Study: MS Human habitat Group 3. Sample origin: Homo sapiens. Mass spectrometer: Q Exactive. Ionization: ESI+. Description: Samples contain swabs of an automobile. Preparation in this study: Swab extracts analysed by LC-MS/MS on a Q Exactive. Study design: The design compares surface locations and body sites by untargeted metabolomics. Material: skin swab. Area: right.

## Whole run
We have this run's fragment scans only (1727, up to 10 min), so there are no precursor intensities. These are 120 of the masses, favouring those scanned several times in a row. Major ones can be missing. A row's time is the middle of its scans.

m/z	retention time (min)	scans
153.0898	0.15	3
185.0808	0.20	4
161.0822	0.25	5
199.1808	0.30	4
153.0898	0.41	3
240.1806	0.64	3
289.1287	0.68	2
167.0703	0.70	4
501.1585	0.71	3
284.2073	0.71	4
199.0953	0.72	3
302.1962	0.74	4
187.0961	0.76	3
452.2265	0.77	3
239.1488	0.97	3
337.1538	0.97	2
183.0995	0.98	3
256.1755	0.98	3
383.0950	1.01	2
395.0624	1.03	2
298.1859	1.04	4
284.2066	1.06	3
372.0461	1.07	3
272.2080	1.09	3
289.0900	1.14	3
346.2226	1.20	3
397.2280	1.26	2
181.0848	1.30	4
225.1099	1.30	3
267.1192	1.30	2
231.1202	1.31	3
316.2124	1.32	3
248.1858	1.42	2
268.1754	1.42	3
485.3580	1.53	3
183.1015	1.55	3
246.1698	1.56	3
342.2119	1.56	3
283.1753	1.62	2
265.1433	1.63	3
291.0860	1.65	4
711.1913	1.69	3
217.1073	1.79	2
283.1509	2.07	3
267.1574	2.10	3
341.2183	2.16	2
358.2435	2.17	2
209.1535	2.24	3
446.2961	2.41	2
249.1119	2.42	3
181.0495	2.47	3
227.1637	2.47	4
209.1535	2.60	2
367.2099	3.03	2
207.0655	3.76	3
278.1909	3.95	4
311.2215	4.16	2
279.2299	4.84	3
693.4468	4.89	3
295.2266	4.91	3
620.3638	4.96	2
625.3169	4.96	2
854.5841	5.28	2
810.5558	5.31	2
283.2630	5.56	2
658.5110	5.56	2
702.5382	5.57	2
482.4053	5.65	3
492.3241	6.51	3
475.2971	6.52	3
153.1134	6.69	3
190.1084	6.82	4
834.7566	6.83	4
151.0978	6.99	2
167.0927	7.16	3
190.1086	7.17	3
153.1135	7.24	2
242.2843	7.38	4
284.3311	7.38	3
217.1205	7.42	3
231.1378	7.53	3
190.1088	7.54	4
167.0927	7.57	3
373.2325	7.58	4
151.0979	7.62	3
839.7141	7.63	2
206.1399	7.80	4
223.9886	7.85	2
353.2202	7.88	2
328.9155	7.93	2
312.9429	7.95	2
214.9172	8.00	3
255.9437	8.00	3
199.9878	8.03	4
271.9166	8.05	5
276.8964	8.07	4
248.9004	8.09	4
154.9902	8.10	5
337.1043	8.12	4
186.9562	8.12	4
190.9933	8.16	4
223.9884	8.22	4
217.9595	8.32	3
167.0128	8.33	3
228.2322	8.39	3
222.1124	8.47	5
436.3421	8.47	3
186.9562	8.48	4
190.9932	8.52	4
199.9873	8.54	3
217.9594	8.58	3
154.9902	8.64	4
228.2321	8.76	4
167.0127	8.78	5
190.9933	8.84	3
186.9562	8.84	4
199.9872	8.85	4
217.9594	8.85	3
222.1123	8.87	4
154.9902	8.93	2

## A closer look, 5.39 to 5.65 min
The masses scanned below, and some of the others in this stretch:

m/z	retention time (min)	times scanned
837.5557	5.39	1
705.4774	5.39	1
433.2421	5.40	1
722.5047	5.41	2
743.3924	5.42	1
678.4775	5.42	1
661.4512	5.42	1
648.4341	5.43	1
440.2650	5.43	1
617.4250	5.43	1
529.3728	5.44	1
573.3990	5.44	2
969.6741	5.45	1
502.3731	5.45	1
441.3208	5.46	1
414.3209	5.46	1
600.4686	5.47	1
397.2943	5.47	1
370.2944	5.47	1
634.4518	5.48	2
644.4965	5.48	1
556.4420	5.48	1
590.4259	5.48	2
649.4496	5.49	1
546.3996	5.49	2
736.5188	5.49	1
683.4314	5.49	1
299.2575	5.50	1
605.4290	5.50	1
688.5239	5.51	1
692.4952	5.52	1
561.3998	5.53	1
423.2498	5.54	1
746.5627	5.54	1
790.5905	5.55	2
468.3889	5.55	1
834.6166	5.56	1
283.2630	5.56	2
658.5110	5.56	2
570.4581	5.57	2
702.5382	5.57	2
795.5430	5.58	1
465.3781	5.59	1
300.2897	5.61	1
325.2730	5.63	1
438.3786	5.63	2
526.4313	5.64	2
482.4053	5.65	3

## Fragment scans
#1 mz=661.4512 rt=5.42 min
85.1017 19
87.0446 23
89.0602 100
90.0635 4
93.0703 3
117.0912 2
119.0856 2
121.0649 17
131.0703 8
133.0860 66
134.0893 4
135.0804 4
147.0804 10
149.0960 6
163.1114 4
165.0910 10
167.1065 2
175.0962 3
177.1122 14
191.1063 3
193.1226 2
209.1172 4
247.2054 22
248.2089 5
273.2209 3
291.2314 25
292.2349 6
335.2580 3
Tentatively CCCCCCCCCc1ccc(OCCOCCOCCOCCOCCOCCOCCOCCOCCOCCO)cc1 or a related isomer (C35H64O11, [M+H]+). Confidence 0.52. Class: Phenol ethers.
Candidates for C35H64O11 [M+H]+, with the chance of each: CCCCCCCCCc1ccc(OCCOCCOCCOCCOCCOCCOCCOCCOCCOCCO)cc1: 28%; CC(C)C(C)CC(C)(C)c1ccc(OCCOCCOCCOCCOCCOCCOCCOCCOCCOCCO)cc1: 7%; CCCCCCC(C)(C)c1ccc(OCCOCCOCCOCCOCCOCCOCCOCCOCCOCCO)cc1: 3%; CCC(C)CCC(CC)c1ccc(OCCOCCOCCOCCOCCOCCOCCOCCOCCOCCO)cc1: 3%; CC(C)CCCCCCc1ccc(OCCOCCOCCOCCOCCOCCOCCOCCOCCOCCO)cc1: 3%; other: 56%

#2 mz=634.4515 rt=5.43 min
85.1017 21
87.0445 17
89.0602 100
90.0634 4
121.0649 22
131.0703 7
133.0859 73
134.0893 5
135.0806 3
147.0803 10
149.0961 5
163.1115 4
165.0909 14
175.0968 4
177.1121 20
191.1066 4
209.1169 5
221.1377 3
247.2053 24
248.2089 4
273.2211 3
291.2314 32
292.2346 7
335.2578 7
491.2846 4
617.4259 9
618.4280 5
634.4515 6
Assigned product ions: 291.2314 C19H31O2+, 89.0602 C4H9O2+. Putatively Nonoxynol-9 (C33H60O10, [M+NH4]+): C(CCCCC)CCCc1ccc(OCCOCCOCCOCCOCCOCCOCCOCCOCCO)cc1. (Benzenoids / Phenol ethers)

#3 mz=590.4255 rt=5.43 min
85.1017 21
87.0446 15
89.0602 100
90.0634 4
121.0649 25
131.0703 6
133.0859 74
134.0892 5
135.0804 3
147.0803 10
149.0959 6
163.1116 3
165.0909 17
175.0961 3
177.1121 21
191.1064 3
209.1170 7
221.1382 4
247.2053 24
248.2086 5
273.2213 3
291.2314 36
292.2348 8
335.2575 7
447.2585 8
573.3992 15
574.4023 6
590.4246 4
Neutral losses: NH3 to 573.3992. Tentatively CCCCCCCCCc1ccc(OCCOCCOCCOCCOCCOCCOCCOCCO)cc1 or a related isomer (C31H56O9, [M+NH4]+). Confidence 0.52. Class: Phenol ethers.
Candidates for C31H56O9 [M+NH4]+, with the chance of each: CCCCCCCCCc1ccc(OCCOCCOCCOCCOCCOCCOCCOCCO)cc1: 30%; CCCCCCC(C)(C)c1ccc(OCCOCCOCCOCCOCCOCCOCCOCCO)cc1: 20%; other: 50%

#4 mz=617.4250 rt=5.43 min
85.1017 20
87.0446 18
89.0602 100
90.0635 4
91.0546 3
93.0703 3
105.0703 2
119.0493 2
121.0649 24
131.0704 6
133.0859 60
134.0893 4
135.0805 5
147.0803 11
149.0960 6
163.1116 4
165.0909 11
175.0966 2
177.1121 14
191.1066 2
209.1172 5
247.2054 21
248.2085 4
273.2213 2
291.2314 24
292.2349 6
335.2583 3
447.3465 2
Elutes with scan 2, and the two masses fit one molecule, C33H60O10, as [M+NH4]+ there and [M+H]+ here. Fragments: 291.2314 C19H31O2+, 247.2054 C17H27O+, 121.0649 C8H9O+, 89.0602 C4H9O2+, 87.0446 C4H7O2+, 85.1017 C6H13+. Nonoxynol-9, CCCCCCCCCc1ccc(OCCOCCOCCOCCOCCOCCOCCOCCOCCO)cc1 or a close isomer (C33H60O10, [M+H]+). Confidence 0.91. Class: Phenol ethers.
Candidates for C33H60O10 [M+H]+, with the chance of each: Nonoxynol-9, CCCCCCCCCc1ccc(OCCOCCOCCOCCOCCOCCOCCOCCOCCO)cc1: 38%; CCC(C)CC(C)(CC)c1ccc(OCCOCCOCCOCCOCCOCCOCCOCCOCCO)cc1: 13%; CCC(C)CCC(CC)c1ccc(OCCOCCOCCOCCOCCOCCOCCOCCOCCO)cc1: 9%; CCCCCCC(C)(C)c1ccc(OCCOCCOCCOCCOCCOCCOCCOCCOCCO)cc1: 6%; other: 34%

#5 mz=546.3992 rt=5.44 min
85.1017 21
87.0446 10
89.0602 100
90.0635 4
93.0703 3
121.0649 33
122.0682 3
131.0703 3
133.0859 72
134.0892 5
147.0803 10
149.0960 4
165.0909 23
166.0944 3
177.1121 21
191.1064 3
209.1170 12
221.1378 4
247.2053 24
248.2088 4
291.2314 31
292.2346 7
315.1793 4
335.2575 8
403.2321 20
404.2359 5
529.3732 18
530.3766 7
Neutral losses: NH3 to 529.3732. Fragment formulas: 291.2314 C19H31O2+, 121.0649 C8H9O+. Tentatively CCCCCCCCCc1ccc(OCCOCCOCCOCCOCCOCCOCCO)cc1 or a related isomer (C29H52O8, [M+NH4]+). Confidence 0.52. Class: Benzene and substituted derivatives.
Candidates for C29H52O8 [M+NH4]+, with the chance of each: CCCCCCCCCc1ccc(OCCOCCOCCOCCOCCOCCOCCO)cc1: 22%; CCCCCCC(C)(C)c1ccc(OCCOCCOCCOCCOCCOCCOCCO)cc1: 18%; other: 60%

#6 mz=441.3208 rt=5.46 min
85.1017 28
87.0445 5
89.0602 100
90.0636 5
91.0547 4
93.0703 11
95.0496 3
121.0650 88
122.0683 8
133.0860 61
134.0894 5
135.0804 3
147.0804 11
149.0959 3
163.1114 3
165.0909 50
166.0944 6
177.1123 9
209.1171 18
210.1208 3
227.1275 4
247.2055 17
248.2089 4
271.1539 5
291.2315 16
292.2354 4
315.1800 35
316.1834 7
Assigned product ions: 315.1800 C16H27O6+, 165.0909 C10H13O2+, 121.0650 C8H9O+. C25H45O6+; most likely C25H44O6 as [M+H]+. No structure assigned. Confidence 0.99. Class: Benzene and substituted derivatives.
Candidates for C25H44O6 [M+H]+, with the chance of each: CCCCCCC(C)(C)c1ccc(OCCOCCOCCOCCOCCO)cc1: 23%; CCCCCCCCCc1ccc(OCCOCCOCCOCCOCCO)cc1: 22%; other: 55%

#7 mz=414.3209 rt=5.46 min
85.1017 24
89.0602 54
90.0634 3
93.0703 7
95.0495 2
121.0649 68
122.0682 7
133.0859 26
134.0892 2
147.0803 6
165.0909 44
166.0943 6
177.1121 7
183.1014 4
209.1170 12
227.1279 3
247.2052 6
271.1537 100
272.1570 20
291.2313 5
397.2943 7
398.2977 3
Fragment formulas: 271.1537 C14H23O5+, 165.0909 C10H13O2+, 121.0649 C8H9O+. C23H44NO5+; most likely C23H40O5 as [M+NH4]+. No structure assigned. Confidence 0.99.

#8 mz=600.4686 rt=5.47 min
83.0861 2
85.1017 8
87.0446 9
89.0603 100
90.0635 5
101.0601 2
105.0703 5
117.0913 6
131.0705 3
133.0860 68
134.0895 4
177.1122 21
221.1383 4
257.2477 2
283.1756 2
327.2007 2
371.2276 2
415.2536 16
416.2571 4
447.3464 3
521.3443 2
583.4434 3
Likely Polidocanol, CCCCCCCCCCCCOCCOCCOCCOCCOCCOCCOCCOCCOCCO or a close isomer (C30H62O10, [M+NH4]+). Confidence 0.85. Class: Organooxygen compounds.

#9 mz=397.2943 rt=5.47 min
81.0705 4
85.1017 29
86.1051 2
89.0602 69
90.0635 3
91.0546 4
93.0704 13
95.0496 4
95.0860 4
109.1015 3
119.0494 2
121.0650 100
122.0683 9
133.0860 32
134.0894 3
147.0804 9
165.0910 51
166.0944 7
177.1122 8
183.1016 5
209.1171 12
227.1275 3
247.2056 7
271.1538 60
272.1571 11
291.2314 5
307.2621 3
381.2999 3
Comes out with scan 7, and the two masses fit one molecule, C23H40O5, as [M+NH4]+ there and [M+H]+ here. The ion is then C23H41O5+.
Candidates for C23H40O5 [M+H]+, with the chance of each: CCCCCCC(C)(C)c1ccc(OCCOCCOCCOCCO)cc1: 25%; nonoxynol 4, CCCCCCCCCc1ccc(OCCOCCOCCOCCO)cc1: 19%; other: 56%

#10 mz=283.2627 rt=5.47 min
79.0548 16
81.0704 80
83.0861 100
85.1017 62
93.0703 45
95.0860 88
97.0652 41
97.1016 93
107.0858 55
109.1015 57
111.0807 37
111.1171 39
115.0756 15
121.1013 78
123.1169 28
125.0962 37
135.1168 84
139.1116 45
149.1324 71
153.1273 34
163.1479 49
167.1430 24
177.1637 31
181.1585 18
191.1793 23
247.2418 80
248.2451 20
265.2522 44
Fragments: 247.2418 C18H31+, 135.1168 C10H15+, 97.1016 C7H13+, 95.0860 C7H11+, 83.0861 C6H11+, 81.0704 C6H9+. Composition C18H35O2+; not identified further. Confidence 1.00.

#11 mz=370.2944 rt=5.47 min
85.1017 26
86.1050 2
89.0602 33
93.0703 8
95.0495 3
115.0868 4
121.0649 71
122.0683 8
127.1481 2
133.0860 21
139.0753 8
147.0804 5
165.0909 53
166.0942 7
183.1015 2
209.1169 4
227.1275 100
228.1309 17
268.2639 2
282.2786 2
C21H40NO4+; most likely C21H36O4 as [M+NH4]+. No structure assigned. Confidence 0.98. Class: Phenol ethers.
Candidates for C21H36O4 [M+NH4]+, with the chance of each: CCCCCCC(C)(C)c1ccc(OCCOCCOCCO)cc1: 29%; other: 71%

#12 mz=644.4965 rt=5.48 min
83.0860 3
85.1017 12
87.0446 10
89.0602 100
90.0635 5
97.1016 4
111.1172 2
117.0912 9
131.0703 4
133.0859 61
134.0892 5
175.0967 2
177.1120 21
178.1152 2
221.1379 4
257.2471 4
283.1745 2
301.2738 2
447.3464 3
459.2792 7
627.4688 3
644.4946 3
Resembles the [M+NH4]+ spectrum of Polidocanol (CCCCCCCCCCCCOCCOCCOCCOCCOCCOCCOCCOCCOCCO, m/z 600.4681); the precursor differs by +C2H4O. That gives C32H66O11 ([M+NH4]+). The formula is firmer than the structure.

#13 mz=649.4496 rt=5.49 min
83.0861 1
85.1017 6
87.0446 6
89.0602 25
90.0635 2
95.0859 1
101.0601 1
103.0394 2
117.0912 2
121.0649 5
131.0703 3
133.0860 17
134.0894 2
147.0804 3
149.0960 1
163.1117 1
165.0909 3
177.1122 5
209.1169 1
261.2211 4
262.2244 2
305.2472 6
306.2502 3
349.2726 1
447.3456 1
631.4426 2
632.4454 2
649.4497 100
Comes out with scan 12, and the two masses fit one molecule, C32H66O11, as [M+NH4]+ there and [M+Na]+ here. Tentatively CCCCCCCCCCCCOCCOCCOCCOCCOCCOCCOCCOCCOCCOCCO or a related isomer (C32H66O11, [M+Na]+). Confidence 0.60. Class: Organooxygen compounds. Another ion of the same compound would help confirm this.

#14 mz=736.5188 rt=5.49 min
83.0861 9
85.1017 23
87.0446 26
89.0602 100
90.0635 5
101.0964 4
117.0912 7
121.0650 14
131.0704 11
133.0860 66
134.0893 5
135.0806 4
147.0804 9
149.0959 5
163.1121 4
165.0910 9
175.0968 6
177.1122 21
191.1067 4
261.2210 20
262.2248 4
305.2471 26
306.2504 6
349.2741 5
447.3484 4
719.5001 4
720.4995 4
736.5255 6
C38H74NO12+; most likely C38H70O12 as [M+NH4]+. No structure assigned. Confidence 0.80. Class: Phenol ethers.
Candidates for C38H70O12 [M+NH4]+, with the chance of each: CCCCCCCCCCc1ccc(OCCOCCOCCOCCOCCOCCOCCOCCOCCOCCOCCO)cc1 (in silico): 12%; other: 88%

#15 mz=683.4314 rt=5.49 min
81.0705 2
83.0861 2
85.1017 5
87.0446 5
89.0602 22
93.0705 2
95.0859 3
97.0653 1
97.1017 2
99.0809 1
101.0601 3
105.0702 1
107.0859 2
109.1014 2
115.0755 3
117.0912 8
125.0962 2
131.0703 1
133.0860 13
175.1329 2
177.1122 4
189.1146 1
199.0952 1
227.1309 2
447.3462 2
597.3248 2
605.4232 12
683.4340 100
Comes out with scan 1, and together they fit one molecule, C35H64O11, as [M+H]+ there and [M+Na]+ here. That would make the ion C35H64NaO11+.

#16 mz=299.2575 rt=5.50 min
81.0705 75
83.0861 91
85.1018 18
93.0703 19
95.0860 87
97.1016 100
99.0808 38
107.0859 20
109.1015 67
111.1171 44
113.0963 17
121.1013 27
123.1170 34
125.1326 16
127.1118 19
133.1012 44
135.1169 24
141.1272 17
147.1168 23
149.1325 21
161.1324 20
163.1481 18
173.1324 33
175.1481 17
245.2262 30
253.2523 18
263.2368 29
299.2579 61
Fragment formulas: 97.1016 C7H13+, 95.0860 C7H11+, 83.0861 C6H11+. Composition C18H35O3+; not identified further. Confidence 1.00.

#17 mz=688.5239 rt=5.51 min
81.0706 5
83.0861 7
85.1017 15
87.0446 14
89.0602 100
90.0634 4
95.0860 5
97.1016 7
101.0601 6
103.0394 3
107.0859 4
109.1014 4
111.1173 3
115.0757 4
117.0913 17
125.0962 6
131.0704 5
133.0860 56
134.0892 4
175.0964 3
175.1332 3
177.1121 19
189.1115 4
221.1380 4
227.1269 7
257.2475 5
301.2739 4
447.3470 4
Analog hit: Polidocanol | CCCCCCCCCCCCOCCOCCOCCOCCOCCOCCOCCOCCOCCO | [M+NH4]+ | delta +88.0524 | +C4H8O2. So [M+NH4]+ of C34H70O12. Treat the relationship as a lead only.

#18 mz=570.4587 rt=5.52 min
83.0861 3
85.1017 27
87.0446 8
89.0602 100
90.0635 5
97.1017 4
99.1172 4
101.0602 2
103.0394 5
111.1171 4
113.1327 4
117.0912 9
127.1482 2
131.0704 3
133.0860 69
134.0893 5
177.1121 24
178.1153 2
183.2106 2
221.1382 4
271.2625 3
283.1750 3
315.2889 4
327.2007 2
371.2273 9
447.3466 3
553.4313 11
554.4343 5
Fragments: 177.1121 C8H17O4+, 89.0602 C4H9O2+, 85.1017 C6H13+. Level 3: related to the [M+NH4]+ ion of Polidocanol, CCCCCCCCCCCCOCCOCCOCCOCCOCCOCCOCCOCCOCCO, with -CH2O (-30.0106 Da). Ion C29H64NO9+, neutral C29H60O9. The link is tentative.

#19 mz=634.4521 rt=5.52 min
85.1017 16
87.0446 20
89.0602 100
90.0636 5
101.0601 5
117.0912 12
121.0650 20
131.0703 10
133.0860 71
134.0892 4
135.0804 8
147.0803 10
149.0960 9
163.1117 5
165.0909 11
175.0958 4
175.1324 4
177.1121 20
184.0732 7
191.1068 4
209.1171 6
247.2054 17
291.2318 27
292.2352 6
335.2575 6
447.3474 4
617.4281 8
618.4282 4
Peaks explained: 291.2318 C19H31O2+, 89.0602 C4H9O2+. C33H60O10, [M+NH4]+: Nonoxynol-9 or an isomer (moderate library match). CCCCCCCCCc1ccc(OCCOCCOCCOCCOCCOCCOCCOCCOCCO)cc1. Belongs to Benzenoids / Phenol ethers.

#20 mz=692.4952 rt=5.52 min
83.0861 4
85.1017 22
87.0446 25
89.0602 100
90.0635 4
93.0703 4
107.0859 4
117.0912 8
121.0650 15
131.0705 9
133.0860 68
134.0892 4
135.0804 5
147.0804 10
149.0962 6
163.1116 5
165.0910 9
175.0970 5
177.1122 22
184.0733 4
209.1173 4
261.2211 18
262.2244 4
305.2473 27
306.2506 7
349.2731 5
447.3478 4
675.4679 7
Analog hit: Nonoxynol-9 | CCCCCCCCCc1ccc(OCCOCCOCCOCCOCCOCCOCCOCCOCCO)cc1 | [M+NH4]+ | delta +58.0419 | +C3H6O. Ion C36H70NO11+, neutral C36H66O11. The formula is firmer than the structure.

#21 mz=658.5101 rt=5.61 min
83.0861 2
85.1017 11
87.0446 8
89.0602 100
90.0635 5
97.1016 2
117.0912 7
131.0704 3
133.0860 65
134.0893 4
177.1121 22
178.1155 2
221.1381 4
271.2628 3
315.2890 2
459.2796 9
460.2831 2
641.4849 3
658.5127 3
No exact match. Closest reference: Polidocanol, CCCCCCCCCCCCOCCOCCOCCOCCOCCOCCOCCOCCOCCO ([M+NH4]+ 600.4681), shifted by +58.0419 (+C3H6O). That gives C33H68O11 ([M+NH4]+). The formula is firmer than the structure.

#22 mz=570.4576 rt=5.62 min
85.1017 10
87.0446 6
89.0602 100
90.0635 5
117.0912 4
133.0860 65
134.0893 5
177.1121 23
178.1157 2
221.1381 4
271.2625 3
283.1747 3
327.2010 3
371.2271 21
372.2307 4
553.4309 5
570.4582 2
Assigned product ions: 371.2271 C16H35O9+, 177.1121 C8H17O4+, 89.0602 C4H9O2+, 85.1017 C6H13+. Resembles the [M+NH4]+ spectrum of Polidocanol (CCCCCCCCCCCCOCCOCCOCCOCCOCCOCCOCCOCCOCCO, m/z 600.4681); the precursor differs by -CH2O. That gives C29H60O9 ([M+NH4]+). Treat the relationship as a lead only.

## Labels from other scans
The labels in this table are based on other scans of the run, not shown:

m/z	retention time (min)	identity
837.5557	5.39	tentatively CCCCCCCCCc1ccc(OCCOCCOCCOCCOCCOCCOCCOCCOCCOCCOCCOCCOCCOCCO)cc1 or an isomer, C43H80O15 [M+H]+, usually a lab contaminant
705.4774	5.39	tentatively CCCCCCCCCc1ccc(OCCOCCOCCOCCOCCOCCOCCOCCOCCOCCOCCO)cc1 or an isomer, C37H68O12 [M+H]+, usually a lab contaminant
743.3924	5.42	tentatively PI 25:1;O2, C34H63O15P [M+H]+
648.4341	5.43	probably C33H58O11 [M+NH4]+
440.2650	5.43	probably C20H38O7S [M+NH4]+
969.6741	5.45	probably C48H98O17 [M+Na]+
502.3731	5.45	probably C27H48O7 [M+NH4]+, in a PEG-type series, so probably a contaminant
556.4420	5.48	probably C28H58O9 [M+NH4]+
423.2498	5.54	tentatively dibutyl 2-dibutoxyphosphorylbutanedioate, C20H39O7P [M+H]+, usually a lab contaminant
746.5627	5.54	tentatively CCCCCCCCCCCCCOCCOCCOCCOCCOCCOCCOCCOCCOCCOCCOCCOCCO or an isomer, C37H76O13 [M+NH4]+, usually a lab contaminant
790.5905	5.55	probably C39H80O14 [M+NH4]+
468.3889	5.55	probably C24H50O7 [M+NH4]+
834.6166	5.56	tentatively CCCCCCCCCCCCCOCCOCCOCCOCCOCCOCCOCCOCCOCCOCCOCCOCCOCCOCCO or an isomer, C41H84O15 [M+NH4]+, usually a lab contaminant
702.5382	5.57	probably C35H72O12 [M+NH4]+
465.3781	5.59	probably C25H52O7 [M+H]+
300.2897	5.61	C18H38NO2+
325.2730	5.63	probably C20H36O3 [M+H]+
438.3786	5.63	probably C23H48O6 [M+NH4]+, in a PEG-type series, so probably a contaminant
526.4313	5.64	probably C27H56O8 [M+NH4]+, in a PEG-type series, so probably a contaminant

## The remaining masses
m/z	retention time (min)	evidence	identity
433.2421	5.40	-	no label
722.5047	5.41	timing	probably [M+NH4]+ of the molecule that gives 705.4774 (C37H68O12), usually a lab contaminant
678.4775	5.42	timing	probably [M+NH4]+ of the molecule that gives 661.4512 (C35H64O11), usually a lab contaminant
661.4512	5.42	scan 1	tentatively CCCCCCCCCc1ccc(OCCOCCOCCOCCOCCOCCOCCOCCOCCOCCO)cc1 or an isomer, C35H64O11 [M+H]+, usually a lab contaminant
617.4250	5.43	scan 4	Nonoxynol-9 or an isomer, C33H60O10 [M+H]+, usually a lab contaminant
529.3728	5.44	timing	probably [M+H]+ of the molecule that gives 546.3996 (tentatively CCCCCCCCCc1ccc(OCCOCCOCCOCCOCCOCCOCCO)cc1 or an isomer), usually a lab contaminant
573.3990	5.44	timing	probably [M+H]+ of the molecule that gives 590.4259 (tentatively CCCCCCCCCc1ccc(OCCOCCOCCOCCOCCOCCOCCOCCO)cc1 or an isomer), usually a lab contaminant
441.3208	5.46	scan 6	probably C25H44O6 [M+H]+, in a PEG-type series, so probably a contaminant
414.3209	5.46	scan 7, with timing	probably [M+NH4]+ of the molecule that gives 397.2943 (C23H40O5), in a PEG-type series, so probably a contaminant
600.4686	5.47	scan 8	likely Polidocanol or an isomer, C30H62O10 [M+NH4]+, usually a lab contaminant
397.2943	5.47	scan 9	probably C23H40O5 [M+H]+, in a PEG-type series, so probably a contaminant
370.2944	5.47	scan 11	probably C21H36O4 [M+NH4]+, in a PEG-type series, so probably a contaminant
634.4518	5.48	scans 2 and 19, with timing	probably [M+NH4]+ of the molecule that gives 617.4250 (Nonoxynol-9 or an isomer), usually a lab contaminant
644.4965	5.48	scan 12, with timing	probably [M+NH4]+ of the molecule that gives 649.4496 (tentatively CCCCCCCCCCCCOCCOCCOCCOCCOCCOCCOCCOCCOCCOCCO or an isomer), usually a lab contaminant
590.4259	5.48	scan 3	tentatively CCCCCCCCCc1ccc(OCCOCCOCCOCCOCCOCCOCCOCCO)cc1 or an isomer, C31H56O9 [M+NH4]+, usually a lab contaminant
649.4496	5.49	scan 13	tentatively CCCCCCCCCCCCOCCOCCOCCOCCOCCOCCOCCOCCOCCOCCO or an isomer, C32H66O11 [M+Na]+, usually a lab contaminant
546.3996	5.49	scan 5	tentatively CCCCCCCCCc1ccc(OCCOCCOCCOCCOCCOCCOCCO)cc1 or an isomer, C29H52O8 [M+NH4]+, usually a lab contaminant
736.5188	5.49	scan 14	probably C38H70O12 [M+NH4]+
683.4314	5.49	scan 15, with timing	probably [M+Na]+ of the molecule that gives 661.4512 (C35H64O11), usually a lab contaminant
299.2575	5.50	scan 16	C18H35O3+
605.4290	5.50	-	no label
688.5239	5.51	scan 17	probably C34H70O12 [M+NH4]+
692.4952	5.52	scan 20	probably C36H66O11 [M+NH4]+
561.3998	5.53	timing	probably [M+Na]+ of the molecule that gives 556.4420 (C28H58O9)
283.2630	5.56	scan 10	C18H35O2+
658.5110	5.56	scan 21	probably C33H68O11 [M+NH4]+
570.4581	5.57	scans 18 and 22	probably C29H60O9 [M+NH4]+, in a PEG-type series, so probably a contaminant
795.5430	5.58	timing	probably [M+Na]+ of the molecule that gives 790.5905 (C39H80O14)
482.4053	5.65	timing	probably [M+NH4]+ of the molecule that gives 465.3781 (C25H52O7)

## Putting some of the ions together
- At 5.39 min, 2 masses probably come from one molecule, tentatively CCCCCCCCCc1ccc(OCCOCCOCCOCCOCCOCCOCCOCCOCCOCCOCCO)cc1 or an isomer (C37H68O12), usually a lab contaminant: 705.4774 [M+H]+ and 722.5047 [M+NH4]+.
- At 5.42 min, 3 masses probably come from one molecule, tentatively CCCCCCCCCc1ccc(OCCOCCOCCOCCOCCOCCOCCOCCOCCOCCO)cc1 or an isomer (C35H64O11), usually a lab contaminant: 661.4512 [M+H]+, 683.4314 [M+Na]+ and 678.4775 [M+NH4]+.
- At 5.43 min, 2 masses probably come from one molecule, Nonoxynol-9 or an isomer (C33H60O10), usually a lab contaminant: 617.4250 [M+H]+ and 634.4518 [M+NH4]+.
- At 5.47 min, 2 masses probably come from one molecule, C23H40O5, in a PEG-type series, so probably a contaminant: 397.2943 [M+H]+ and 414.3209 [M+NH4]+.
- At 5.48 min, 2 masses probably come from one molecule, C28H58O9: 556.4420 [M+NH4]+ and 561.3998 [M+Na]+.
- At 5.48 min, 2 masses probably come from one molecule, tentatively CCCCCCCCCc1ccc(OCCOCCOCCOCCOCCOCCOCCOCCO)cc1 or an isomer (C31H56O9), usually a lab contaminant: 590.4259 [M+NH4]+ and 573.3990 [M+H]+.
- At 5.49 min, 2 masses probably come from one molecule, tentatively CCCCCCCCCCCCOCCOCCOCCOCCOCCOCCOCCOCCOCCOCCO or an isomer (C32H66O11), usually a lab contaminant: 649.4496 [M+Na]+ and 644.4965 [M+NH4]+.
- At 5.49 min, 2 masses probably come from one molecule, tentatively CCCCCCCCCc1ccc(OCCOCCOCCOCCOCCOCCOCCO)cc1 or an isomer (C29H52O8), usually a lab contaminant: 546.3996 [M+NH4]+ and 529.3728 [M+H]+.
- At 5.55 min, 2 masses probably come from one molecule, C39H80O14: 790.5905 [M+NH4]+ and 795.5430 [M+Na]+.
- At 5.59 min, 2 masses probably come from one molecule, C25H52O7: 465.3781 [M+H]+ and 482.4053 [M+NH4]+.